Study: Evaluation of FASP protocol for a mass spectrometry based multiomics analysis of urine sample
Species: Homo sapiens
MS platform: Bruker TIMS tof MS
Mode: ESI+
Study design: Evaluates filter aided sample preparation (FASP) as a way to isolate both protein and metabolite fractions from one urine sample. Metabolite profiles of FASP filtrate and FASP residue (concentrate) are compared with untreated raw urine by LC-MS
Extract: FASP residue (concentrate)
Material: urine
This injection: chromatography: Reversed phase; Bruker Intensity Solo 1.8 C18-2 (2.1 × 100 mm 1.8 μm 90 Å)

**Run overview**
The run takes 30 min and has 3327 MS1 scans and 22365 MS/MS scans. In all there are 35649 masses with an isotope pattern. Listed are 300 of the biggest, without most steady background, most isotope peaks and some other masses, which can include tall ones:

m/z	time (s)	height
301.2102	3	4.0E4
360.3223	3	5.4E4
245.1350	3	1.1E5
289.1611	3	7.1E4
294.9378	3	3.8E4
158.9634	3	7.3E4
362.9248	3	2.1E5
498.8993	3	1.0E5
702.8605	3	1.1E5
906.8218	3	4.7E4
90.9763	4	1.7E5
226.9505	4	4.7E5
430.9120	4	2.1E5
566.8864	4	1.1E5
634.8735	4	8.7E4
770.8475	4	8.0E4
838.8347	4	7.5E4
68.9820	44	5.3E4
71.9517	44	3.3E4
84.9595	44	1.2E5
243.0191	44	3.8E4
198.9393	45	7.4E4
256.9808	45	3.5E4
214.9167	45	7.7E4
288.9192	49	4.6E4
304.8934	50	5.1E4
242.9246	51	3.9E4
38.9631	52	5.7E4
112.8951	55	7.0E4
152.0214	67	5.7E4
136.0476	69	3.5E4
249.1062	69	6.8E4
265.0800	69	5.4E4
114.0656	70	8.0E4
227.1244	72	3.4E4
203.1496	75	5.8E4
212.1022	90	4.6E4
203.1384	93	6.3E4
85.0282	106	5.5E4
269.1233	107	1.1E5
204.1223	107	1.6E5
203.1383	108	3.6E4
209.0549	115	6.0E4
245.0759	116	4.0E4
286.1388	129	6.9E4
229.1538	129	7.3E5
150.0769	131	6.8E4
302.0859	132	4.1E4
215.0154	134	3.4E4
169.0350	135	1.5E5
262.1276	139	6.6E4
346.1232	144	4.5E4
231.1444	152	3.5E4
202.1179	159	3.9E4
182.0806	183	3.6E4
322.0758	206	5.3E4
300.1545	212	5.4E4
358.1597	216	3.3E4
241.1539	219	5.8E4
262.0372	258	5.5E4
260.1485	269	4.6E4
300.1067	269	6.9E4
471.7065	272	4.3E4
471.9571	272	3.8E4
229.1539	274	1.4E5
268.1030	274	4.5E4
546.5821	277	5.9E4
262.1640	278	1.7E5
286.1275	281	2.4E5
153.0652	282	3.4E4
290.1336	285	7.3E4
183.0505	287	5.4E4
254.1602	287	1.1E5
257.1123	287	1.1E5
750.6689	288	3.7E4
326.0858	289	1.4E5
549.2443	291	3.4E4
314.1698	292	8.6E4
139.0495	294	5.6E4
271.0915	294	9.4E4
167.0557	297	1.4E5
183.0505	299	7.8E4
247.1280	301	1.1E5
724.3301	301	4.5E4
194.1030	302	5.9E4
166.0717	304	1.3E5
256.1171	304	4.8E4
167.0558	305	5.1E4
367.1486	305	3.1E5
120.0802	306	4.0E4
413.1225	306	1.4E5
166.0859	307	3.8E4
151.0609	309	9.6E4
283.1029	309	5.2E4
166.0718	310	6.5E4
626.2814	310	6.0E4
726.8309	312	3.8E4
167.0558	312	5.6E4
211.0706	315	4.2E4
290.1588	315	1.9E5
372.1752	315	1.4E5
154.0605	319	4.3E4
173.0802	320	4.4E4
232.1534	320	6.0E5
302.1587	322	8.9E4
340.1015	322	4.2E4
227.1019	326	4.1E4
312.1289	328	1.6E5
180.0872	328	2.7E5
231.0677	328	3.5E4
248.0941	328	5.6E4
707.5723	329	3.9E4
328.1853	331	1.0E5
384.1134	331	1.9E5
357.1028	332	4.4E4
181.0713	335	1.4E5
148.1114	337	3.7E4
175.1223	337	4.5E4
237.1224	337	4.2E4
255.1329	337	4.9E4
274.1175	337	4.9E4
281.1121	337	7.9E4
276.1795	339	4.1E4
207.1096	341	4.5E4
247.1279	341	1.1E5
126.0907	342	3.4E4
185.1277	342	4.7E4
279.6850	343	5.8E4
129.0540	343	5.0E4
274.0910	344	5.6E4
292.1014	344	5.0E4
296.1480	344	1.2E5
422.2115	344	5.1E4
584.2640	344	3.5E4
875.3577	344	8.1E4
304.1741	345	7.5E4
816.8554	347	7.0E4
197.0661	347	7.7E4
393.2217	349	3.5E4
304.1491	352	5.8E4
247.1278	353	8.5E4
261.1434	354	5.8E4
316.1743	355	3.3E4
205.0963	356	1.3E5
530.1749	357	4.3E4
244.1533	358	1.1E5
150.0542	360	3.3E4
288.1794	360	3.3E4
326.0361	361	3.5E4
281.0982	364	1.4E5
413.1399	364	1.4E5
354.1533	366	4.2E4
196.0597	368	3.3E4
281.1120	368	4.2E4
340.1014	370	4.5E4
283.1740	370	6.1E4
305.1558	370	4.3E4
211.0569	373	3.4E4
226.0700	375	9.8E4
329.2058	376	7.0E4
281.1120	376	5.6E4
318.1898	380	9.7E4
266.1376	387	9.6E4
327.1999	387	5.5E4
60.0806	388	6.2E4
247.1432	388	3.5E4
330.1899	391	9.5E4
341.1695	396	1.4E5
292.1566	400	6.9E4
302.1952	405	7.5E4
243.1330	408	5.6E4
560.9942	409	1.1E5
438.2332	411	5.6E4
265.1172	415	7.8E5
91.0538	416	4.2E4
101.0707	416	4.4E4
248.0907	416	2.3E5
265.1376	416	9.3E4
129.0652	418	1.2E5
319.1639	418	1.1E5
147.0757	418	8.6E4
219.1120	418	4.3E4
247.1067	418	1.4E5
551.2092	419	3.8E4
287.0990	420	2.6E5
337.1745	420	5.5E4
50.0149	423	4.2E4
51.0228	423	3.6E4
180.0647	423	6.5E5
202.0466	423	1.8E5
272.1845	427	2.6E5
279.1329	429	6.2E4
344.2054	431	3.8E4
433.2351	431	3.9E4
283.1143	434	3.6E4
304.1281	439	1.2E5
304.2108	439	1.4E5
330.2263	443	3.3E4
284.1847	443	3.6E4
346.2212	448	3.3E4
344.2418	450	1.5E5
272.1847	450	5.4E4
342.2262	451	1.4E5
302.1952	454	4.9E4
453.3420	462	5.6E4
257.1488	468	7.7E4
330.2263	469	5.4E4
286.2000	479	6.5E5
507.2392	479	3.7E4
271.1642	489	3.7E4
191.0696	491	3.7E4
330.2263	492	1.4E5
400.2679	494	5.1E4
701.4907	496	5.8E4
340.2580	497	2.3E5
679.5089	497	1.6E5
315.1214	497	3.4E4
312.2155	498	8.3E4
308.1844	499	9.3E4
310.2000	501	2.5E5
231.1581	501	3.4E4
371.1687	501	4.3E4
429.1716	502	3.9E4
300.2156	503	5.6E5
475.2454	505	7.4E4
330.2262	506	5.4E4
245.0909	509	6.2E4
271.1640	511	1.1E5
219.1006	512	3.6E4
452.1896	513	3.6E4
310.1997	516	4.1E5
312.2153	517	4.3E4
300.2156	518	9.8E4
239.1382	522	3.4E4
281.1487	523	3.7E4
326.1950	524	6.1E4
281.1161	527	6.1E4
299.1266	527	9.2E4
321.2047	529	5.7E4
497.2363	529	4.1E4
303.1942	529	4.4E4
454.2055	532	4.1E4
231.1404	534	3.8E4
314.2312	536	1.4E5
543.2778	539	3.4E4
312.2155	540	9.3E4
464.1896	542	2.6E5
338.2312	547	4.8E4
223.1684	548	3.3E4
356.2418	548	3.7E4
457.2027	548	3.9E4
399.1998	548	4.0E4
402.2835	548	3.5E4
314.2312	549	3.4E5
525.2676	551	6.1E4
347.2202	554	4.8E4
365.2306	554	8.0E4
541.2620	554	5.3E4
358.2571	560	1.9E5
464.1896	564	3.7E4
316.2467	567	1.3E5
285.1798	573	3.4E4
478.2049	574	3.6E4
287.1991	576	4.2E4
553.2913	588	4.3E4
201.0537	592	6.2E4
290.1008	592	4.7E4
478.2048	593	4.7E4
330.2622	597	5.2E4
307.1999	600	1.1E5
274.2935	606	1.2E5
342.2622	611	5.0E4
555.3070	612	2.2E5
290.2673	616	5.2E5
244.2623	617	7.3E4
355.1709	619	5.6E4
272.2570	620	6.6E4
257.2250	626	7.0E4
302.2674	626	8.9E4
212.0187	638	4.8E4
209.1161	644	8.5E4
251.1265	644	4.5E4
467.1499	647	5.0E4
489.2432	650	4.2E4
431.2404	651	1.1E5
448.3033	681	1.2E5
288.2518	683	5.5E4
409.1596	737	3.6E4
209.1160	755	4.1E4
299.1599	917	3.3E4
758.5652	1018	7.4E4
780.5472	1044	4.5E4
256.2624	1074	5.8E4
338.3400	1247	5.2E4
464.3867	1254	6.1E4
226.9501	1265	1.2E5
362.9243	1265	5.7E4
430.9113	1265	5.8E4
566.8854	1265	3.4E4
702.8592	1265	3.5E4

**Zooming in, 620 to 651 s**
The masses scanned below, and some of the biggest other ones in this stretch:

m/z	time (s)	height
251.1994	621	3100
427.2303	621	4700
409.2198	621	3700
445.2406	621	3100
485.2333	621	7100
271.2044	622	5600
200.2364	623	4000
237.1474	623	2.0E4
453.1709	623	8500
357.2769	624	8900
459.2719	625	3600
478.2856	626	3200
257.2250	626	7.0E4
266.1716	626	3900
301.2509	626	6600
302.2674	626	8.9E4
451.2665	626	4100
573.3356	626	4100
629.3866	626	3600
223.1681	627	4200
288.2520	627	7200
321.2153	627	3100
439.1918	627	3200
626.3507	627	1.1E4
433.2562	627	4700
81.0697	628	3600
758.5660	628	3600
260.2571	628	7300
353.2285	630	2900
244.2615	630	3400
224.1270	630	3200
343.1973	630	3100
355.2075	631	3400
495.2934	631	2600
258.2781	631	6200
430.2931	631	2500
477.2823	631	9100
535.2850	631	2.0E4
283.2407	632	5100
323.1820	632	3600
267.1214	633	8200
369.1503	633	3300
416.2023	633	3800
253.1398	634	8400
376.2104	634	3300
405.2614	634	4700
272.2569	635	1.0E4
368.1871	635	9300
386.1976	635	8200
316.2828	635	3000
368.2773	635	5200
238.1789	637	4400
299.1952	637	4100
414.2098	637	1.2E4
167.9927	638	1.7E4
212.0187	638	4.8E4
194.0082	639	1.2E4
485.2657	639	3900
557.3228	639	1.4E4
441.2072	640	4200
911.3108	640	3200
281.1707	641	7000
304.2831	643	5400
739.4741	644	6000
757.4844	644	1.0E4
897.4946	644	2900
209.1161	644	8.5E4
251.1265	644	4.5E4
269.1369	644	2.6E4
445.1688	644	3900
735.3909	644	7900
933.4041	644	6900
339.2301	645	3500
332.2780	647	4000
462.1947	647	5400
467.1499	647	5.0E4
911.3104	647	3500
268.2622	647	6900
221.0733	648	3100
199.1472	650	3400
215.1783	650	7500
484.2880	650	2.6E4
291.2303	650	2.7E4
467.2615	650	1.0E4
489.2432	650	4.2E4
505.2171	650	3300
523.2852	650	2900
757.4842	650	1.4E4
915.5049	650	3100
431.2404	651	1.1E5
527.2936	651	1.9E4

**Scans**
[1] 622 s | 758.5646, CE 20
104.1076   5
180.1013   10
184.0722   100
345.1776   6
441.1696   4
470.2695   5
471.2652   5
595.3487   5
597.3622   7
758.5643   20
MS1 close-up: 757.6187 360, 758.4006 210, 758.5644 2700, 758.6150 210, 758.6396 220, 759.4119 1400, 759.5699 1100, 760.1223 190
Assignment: PC 34:2, C42H80NO8P, [M+H]+; phosphatidylcholine by its class-specific fragments.
Peaks: 758.5643 C42H81NO8P+ (precursor) | 184.0722 C5H15NO4P+ | 180.1013 C10H14NO2+

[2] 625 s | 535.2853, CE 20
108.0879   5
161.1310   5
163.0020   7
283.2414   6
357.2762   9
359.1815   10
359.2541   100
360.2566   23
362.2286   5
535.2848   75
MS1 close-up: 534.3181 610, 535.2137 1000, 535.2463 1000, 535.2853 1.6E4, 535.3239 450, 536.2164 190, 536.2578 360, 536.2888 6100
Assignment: Tentative composition C27H44NaO9+.
Peaks: 535.2848 C27H44NaO9+ (precursor) | 359.2541 C21H36NaO3+ | 359.1815 C19H28NaO5+ | 283.2414 C21H31+ | 161.1310 C12H17+

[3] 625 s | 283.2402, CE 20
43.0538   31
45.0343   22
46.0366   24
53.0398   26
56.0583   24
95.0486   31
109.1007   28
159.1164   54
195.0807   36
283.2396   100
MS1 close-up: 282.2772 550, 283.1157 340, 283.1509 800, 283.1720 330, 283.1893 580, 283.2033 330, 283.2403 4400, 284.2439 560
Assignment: Ion formula C21H31+; adduct and structure open. May be an in-source fragment. Much of the strong signal is not assigned to this ion.

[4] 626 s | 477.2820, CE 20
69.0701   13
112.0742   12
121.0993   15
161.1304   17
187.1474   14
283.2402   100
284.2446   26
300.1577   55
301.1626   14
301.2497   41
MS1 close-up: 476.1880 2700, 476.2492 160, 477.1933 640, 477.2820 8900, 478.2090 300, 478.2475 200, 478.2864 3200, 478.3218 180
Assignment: Ion formula C27H41O7+; adduct and structure open.

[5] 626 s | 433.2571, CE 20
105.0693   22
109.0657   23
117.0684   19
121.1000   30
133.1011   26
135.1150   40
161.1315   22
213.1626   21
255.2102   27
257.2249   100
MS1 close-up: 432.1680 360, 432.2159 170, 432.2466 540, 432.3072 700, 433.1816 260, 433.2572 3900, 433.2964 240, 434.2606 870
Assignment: Tentative composition C25H37O6+.
Peaks: 257.2249 C19H29+ | 255.2102 C19H27+ | 213.1626 C16H21+ | 161.1315 C12H17+ | 133.1011 C10H13+ | 121.1000 C9H13+ | 117.0684 C9H9+ | 105.0693 C8H9+

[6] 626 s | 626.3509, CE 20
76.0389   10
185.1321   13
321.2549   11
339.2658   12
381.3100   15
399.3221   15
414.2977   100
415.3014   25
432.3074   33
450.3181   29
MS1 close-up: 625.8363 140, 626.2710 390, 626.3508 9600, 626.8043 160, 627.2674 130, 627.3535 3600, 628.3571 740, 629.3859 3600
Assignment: C32H52NO11+; most likely C32H51NO11 as [M+H]+. No structure assigned. Class: Steroids and steroid derivatives.
Ranked candidates for C32H51NO11 [M+H]+: Glycochenodeoxycholic acid 3-glucuronide, CC(CCC(=O)NCC(=O)O)C1CCC2C3C(O)CC4CC(OC5OC(C(=O)O)C(O)C(O)C5O)CCC4(C)C3CCC12C 14% | CC(CCC(=O)NCC(=O)O)C1CCC2C3CCC4CC(OC5OC(C(=O)O)C(O)C(O)C5O)CCC4(C)C3CC(O)C12C (in silico) 8% | none of these 78%
Peaks: 450.3181 C26H44NO5+ | 414.2977 C26H40NO3+ | 339.2658 C24H35O+ | 185.1321 C14H17+ | 76.0389 C2H6NO2+

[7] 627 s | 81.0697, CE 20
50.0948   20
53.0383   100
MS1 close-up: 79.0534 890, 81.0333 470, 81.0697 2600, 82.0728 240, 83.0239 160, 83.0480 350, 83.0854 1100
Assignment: Tentative composition C6H9+. A better scan would help confirm this.
Peaks: 53.0383 C4H5+

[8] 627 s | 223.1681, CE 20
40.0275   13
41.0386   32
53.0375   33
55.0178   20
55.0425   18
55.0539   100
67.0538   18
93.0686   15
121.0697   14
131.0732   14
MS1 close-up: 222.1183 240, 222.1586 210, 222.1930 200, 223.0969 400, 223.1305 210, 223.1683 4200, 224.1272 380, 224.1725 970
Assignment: Ion formula C14H23O2+; adduct and structure open.
Peaks: 93.0686 C7H9+ | 67.0538 C5H7+ | 55.0539 C4H7+ | 55.0178 C3H3O+ | 53.0375 C4H5+ | 41.0386 C3H5+

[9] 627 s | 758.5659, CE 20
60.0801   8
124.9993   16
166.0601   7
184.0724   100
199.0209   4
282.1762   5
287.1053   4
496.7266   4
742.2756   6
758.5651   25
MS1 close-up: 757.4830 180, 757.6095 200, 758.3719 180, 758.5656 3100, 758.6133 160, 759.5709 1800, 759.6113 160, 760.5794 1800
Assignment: PC 34:2, C42H80NO8P, [M+H]+; phosphatidylcholine by its class-specific fragments. Sum composition; the individual chains are not resolved.
Peaks: 758.5651 C42H81NO8P+ (precursor) | 184.0724 C5H15NO4P+ | 124.9993 C2H6O4P+ | 60.0801 C3H10N+

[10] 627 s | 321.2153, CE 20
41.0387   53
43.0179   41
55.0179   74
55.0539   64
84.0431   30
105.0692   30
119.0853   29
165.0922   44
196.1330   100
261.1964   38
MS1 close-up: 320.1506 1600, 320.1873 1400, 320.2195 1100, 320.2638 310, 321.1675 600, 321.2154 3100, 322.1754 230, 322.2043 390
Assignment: Fragments with one fitting formula: 119.0853 C9H11+, 105.0692 C8H9+, 55.0539 C4H7+, 55.0179 C3H3O+, 43.0179 C2H3O+, 41.0387 C3H5+. Formula candidates: C18H29N2O3+ 0.11.

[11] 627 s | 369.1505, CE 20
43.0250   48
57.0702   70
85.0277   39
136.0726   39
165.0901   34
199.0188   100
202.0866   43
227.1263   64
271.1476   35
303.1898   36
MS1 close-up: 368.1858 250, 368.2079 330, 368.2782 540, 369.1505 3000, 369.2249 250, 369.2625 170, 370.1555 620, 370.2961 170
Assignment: Fragments with one fitting formula: 85.0277 C4H5O2+, 57.0702 C4H9+.

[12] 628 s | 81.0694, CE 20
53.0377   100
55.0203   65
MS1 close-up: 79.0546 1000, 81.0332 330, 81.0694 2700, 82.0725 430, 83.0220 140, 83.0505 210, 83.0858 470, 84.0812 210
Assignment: Tentative composition C6H9+. A better scan would help confirm this.
Peaks: 53.0377 C4H5+

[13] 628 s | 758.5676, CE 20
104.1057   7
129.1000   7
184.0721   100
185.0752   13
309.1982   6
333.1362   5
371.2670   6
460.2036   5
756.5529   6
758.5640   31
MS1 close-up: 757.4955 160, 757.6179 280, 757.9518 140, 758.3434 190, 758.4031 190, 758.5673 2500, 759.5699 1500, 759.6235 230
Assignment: Level 3: PC 34:2 | C42H80NO8P | [M+H]+.
Peaks: 758.5640 C42H81NO8P+ (precursor) | 184.0721 C5H15NO4P+ | 104.1057 C5H14NO+

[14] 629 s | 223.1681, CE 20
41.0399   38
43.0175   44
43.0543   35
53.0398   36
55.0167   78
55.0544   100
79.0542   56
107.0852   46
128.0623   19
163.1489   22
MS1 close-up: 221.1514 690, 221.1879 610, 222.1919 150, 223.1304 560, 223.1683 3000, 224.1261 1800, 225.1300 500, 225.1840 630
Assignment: Tentative composition C14H23O2+.
Peaks: 107.0852 C8H11+ | 79.0542 C6H7+ | 55.0544 C4H7+ | 55.0167 C3H3O+ | 43.0543 C3H7+ | 43.0175 C2H3O+

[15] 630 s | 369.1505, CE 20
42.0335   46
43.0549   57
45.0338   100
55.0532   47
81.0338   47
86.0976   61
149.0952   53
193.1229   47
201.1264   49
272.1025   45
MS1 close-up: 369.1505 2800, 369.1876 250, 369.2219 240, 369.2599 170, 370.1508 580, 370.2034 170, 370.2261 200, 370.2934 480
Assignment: Fragments with one fitting formula: 149.0952 C10H13O+, 81.0338 C5H5O+, 45.0338 C2H5O+, 42.0335 C2H4N+.

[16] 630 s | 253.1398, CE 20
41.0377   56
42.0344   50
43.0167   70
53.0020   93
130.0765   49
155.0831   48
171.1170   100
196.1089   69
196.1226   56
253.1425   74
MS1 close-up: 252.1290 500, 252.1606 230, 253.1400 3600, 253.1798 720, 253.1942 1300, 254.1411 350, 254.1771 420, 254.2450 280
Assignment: Unassigned.

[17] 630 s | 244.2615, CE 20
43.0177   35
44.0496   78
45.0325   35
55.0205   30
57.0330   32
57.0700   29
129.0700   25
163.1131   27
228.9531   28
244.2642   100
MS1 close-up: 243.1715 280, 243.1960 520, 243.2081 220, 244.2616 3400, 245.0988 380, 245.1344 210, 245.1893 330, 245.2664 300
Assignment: Fragments with one fitting formula: 44.0496 C2H6N+, 43.0177 C2H3O+.

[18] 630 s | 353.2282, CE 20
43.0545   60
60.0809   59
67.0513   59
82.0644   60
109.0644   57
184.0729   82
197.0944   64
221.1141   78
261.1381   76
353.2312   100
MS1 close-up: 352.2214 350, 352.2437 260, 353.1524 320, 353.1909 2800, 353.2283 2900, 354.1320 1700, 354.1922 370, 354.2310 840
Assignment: Fragments with one fitting formula: 109.0644 C7H9O+, 82.0644 C5H8N+, 60.0809 C3H10N+, 43.0545 C3H7+. The spectrum may be mixed.

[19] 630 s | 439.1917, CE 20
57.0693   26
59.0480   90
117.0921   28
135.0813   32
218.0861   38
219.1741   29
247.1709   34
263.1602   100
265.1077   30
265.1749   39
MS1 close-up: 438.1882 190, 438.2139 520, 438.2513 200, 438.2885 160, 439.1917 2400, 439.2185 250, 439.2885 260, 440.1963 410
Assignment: Losses from the precursor: C6H8O6 to 263.1602. Fragments with one fitting formula: 57.0693 C4H9+.

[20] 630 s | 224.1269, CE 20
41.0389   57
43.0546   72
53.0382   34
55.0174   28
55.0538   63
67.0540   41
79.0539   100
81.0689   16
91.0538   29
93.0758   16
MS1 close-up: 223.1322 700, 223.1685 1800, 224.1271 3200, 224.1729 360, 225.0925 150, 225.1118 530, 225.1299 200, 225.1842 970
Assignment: Tentative composition C12H18NO3+.
Peaks: 91.0538 C7H7+ | 81.0689 C6H9+ | 79.0539 C6H7+ | 67.0540 C5H7+ | 55.0538 C4H7+ | 55.0174 C3H3O+ | 53.0382 C4H5+ | 43.0546 C3H7+ | 41.0389 C3H5+

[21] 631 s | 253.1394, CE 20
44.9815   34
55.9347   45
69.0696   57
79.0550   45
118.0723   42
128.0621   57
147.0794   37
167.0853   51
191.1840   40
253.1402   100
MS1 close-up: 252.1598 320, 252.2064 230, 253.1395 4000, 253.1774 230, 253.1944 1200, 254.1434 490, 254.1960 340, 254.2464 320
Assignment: Fragments with one fitting formula: 69.0696 C5H9+.

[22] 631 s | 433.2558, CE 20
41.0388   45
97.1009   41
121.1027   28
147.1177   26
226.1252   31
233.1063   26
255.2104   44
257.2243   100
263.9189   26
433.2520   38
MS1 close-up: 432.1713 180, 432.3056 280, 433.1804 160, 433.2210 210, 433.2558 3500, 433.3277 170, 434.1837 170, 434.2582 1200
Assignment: Tentative composition C25H37O6+.

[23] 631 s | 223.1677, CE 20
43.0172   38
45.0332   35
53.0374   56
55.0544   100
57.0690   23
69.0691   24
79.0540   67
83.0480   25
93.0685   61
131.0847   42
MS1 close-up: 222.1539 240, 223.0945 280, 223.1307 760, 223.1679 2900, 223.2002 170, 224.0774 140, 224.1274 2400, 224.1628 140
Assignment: Tentative composition C14H23O2+.
Peaks: 83.0480 C5H7O+ | 79.0540 C6H7+ | 69.0691 C5H9+ | 57.0690 C4H9+ | 55.0544 C4H7+ | 53.0374 C4H5+ | 45.0332 C2H5O+ | 43.0172 C2H3O+

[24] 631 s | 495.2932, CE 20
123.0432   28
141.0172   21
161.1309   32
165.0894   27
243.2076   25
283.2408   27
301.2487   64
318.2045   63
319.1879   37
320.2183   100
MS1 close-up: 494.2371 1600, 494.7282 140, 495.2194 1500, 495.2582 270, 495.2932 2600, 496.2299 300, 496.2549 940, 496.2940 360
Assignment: Fragments with one fitting formula: 123.0432 C7H7O2+.

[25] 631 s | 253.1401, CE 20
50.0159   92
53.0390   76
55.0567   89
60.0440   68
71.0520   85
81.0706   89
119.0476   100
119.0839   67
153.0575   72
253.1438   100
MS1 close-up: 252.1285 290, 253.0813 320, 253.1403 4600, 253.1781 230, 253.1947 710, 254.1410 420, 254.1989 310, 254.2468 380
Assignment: Fragments with one fitting formula: 60.0440 C2H6NO+, 53.0390 C4H5+.

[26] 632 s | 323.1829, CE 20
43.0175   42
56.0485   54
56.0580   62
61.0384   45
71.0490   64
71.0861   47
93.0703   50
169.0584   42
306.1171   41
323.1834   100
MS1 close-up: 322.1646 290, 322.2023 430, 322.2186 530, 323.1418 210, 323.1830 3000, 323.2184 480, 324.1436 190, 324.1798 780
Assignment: Fragments with one fitting formula: 71.0490 C4H7O+, 43.0175 C2H3O+.

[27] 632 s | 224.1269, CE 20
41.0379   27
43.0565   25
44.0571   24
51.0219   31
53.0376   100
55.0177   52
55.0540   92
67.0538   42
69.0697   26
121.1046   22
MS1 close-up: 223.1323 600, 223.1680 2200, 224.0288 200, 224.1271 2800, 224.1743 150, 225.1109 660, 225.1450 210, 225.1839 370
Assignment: Ion formula C12H18NO3+; adduct and structure open.
Peaks: 69.0697 C5H9+ | 67.0538 C5H7+ | 55.0540 C4H7+ | 55.0177 C3H3O+ | 53.0376 C4H5+ | 51.0219 C4H3+ | 41.0379 C3H5+

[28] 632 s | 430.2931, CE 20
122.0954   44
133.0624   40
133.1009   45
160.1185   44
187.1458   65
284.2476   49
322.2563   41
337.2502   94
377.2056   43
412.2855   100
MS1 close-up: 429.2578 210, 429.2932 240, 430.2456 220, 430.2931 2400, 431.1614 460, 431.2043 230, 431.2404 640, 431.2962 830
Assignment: Tentative composition C26H40NO4+. Much of the strong signal is not assigned to this ion.

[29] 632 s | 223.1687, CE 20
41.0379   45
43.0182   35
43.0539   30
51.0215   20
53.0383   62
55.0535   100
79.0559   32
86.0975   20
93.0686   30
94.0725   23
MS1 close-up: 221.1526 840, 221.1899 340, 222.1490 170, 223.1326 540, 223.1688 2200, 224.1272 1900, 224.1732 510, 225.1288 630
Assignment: Fragments with one fitting formula: 55.0535 C4H7+, 53.0383 C4H5+, 43.0539 C3H7+, 43.0182 C2H3O+, 41.0379 C3H5+.

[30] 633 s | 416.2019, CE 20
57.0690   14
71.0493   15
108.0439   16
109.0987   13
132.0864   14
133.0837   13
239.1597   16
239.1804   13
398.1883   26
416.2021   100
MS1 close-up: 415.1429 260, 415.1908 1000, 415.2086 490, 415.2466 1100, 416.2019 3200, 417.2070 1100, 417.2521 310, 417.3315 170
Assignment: Fragments with one fitting formula: 108.0439 C6H6NO+, 71.0493 C4H7O+.

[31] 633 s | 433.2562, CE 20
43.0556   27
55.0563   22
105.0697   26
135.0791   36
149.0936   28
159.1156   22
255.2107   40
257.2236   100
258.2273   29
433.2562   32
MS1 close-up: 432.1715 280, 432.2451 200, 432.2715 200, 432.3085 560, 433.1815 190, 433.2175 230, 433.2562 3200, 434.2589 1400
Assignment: Tentative composition C25H37O6+. Much of the strong signal is not assigned to this ion.

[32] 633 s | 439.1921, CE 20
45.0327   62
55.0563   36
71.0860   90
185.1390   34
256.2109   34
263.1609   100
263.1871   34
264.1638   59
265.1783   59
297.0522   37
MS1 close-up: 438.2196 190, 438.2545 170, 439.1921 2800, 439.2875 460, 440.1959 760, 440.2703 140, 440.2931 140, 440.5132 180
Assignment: Tentative composition C20H32NaO9+. This spectrum alone may not be enough to confirm it.

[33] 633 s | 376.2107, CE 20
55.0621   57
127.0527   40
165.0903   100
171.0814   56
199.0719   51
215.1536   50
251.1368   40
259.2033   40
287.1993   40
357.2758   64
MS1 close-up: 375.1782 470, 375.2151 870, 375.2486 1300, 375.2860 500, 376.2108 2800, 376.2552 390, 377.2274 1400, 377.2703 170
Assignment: Tentative composition C21H30NO5+. A better scan would help confirm this.

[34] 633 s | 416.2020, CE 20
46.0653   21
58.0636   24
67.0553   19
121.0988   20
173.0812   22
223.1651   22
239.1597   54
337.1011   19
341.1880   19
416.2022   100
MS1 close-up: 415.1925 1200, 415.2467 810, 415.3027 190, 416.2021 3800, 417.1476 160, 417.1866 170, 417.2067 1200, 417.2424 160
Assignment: Fragments with one fitting formula: 173.0812 C9H9N4+, 46.0653 C2H8N+.

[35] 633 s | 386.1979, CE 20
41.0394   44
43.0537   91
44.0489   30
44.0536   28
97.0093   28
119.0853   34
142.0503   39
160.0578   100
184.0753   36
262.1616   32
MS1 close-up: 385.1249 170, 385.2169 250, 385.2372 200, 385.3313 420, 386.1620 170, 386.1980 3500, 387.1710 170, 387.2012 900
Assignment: Fragments with one fitting formula: 119.0853 C9H11+, 44.0489 C2H6N+, 43.0537 C3H7+.

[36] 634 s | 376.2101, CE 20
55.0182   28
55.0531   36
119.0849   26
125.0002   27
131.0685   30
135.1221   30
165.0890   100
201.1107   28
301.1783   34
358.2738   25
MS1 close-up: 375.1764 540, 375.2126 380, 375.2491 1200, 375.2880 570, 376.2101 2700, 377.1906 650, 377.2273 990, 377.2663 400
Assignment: Tentative composition C21H30NO5+. A better scan would help confirm this.

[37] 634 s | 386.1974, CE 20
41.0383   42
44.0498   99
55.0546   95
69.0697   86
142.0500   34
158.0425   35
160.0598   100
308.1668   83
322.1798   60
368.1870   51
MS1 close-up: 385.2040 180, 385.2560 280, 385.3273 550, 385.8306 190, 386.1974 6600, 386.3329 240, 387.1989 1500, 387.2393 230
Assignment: Losses from the precursor: H2O to 368.1870. Formula candidates: C19H32NO5S+ 0.63. Under C19H32NO5S+: fragment formulas: 368.1870 C19H30NO4S+, 308.1668 C17H26NO2S+, 160.0598 C6H10NO4+, 142.0500 C6H8NO3+, 69.0697 C5H9+, 55.0546 C4H7+, 44.0498 C2H6N+, 41.0383 C3H5+.

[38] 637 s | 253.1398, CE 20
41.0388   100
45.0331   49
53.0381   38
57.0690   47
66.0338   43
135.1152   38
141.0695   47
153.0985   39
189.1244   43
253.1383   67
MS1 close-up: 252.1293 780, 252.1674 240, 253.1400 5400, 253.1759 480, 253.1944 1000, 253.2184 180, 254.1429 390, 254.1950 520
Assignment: Losses from the precursor: CH2O2 + H2O to 189.1244. Fragments with one fitting formula: 53.0381 C4H5+, 45.0331 C2H5O+, 41.0388 C3H5+.

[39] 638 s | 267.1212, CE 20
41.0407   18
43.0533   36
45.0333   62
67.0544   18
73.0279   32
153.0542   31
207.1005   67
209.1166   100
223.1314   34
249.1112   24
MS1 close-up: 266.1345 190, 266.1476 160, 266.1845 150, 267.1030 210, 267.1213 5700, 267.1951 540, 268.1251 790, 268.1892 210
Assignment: Ion formula C14H19O5+; adduct and structure open.
Peaks: 249.1112 C14H17O4+ | 223.1314 C13H19O3+ | 209.1166 C12H17O3+ | 207.1005 C12H15O3+ | 153.0542 C8H9O3+ | 73.0279 C3H5O2+ | 67.0544 C5H7+ | 45.0333 C2H5O+ | 43.0533 C3H7+

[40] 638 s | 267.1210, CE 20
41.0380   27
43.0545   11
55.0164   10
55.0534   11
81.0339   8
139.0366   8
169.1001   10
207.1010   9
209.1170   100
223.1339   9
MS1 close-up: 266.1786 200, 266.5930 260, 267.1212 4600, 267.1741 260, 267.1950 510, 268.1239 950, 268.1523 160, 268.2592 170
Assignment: Tentative composition C14H19O5+.
Peaks: 209.1170 C12H17O3+ | 207.1010 C12H15O3+ | 169.1001 C13H13+ | 81.0339 C5H5O+ | 55.0534 C4H7+ | 43.0545 C3H7+ | 41.0380 C3H5+

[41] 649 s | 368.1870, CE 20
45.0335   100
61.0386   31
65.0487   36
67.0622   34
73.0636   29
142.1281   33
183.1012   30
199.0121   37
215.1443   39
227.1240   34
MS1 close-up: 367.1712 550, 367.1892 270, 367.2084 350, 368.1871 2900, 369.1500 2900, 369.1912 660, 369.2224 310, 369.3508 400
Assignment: Fragments with one fitting formula: 45.0335 C2H5O+.

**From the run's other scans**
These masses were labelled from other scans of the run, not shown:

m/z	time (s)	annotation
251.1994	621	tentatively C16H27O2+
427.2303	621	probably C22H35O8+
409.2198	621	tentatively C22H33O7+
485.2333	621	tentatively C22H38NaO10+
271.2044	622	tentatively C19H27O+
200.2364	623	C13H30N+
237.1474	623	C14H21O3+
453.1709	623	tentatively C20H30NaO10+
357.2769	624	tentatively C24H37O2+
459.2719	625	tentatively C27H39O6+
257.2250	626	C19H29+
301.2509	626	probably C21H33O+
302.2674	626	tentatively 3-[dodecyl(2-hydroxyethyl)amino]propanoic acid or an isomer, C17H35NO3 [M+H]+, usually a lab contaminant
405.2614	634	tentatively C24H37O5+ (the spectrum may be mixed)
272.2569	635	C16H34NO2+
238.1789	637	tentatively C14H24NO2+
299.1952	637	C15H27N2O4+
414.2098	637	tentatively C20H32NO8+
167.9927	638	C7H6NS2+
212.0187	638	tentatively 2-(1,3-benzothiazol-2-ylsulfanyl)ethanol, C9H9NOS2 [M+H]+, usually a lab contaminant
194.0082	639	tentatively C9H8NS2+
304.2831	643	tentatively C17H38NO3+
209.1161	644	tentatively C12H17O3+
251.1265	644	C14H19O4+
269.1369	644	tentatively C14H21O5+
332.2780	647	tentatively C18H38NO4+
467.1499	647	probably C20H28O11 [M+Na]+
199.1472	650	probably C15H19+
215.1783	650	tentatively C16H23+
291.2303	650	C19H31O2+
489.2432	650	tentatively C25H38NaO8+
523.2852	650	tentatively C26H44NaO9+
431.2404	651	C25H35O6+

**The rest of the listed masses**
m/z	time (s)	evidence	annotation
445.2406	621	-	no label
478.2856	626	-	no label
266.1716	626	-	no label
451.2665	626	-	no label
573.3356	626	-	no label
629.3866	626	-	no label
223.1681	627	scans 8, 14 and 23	C14H23O2+
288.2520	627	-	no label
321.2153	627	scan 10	no label
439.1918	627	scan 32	tentatively C20H32NaO9+
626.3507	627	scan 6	probably C32H51NO11 [M+H]+
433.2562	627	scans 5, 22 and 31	tentatively C25H37O6+
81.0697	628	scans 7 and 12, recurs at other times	tentatively C6H9+ (perhaps background, or a peak's tail)
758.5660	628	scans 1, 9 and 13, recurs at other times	PC 34:2, C42H80NO8P [M+H]+ (perhaps background, or a peak's tail)
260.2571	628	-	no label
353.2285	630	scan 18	no label
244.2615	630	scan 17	no label
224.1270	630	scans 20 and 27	tentatively C12H18NO3+
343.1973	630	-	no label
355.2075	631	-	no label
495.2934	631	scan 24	no label
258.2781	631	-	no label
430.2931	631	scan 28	tentatively C26H40NO4+ (the spectrum may be mixed)
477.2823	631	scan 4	probably C27H41O7+
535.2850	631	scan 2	tentatively C27H44NaO9+
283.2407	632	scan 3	probably C21H31+ (the spectrum may be mixed)
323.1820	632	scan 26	no label
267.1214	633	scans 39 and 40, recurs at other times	C14H19O5+ (perhaps background, or a peak's tail)
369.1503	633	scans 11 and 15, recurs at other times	no label (perhaps background, or a peak's tail)
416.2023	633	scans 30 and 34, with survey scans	probably an isotope peak of 414.2098
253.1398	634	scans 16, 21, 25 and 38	no label
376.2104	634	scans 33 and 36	tentatively C21H30NO5+
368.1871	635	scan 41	no label
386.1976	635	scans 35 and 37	no label
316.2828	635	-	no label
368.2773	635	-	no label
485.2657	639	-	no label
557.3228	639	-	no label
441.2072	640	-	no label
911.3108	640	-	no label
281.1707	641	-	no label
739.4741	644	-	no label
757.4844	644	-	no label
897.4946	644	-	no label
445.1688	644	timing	probably [M+H]+ of the molecule that gives 467.1499 (C20H28O11)
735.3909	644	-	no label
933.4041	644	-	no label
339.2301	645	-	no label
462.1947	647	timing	probably [M+NH4]+ of the molecule that gives 467.1499 (C20H28O11)
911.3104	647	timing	probably [2M+Na]+ of the molecule that gives 467.1499 (C20H28O11)
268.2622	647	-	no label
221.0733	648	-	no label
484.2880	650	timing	probably [M+NH4]+ of the molecule that gives 489.2432 (tentatively C25H38O8)
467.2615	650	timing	probably [M+H]+ of the molecule that gives 489.2432 (tentatively C25H38O8)
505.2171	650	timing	probably [M+K]+ of the molecule that gives 489.2432 (tentatively C25H38O8)
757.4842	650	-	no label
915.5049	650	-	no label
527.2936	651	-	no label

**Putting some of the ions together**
- At 647 s, 4 masses probably come from one molecule, C20H28O11: 467.1499 [M+Na]+, 445.1688 [M+H]+, 462.1947 [M+NH4]+ and 911.3104 [2M+Na]+.
- At 650 s, 4 masses probably come from one molecule, C25H38O8: 489.2432 [M+Na]+, 467.2615 [M+H]+, 484.2880 [M+NH4]+ and 505.2171 [M+K]+.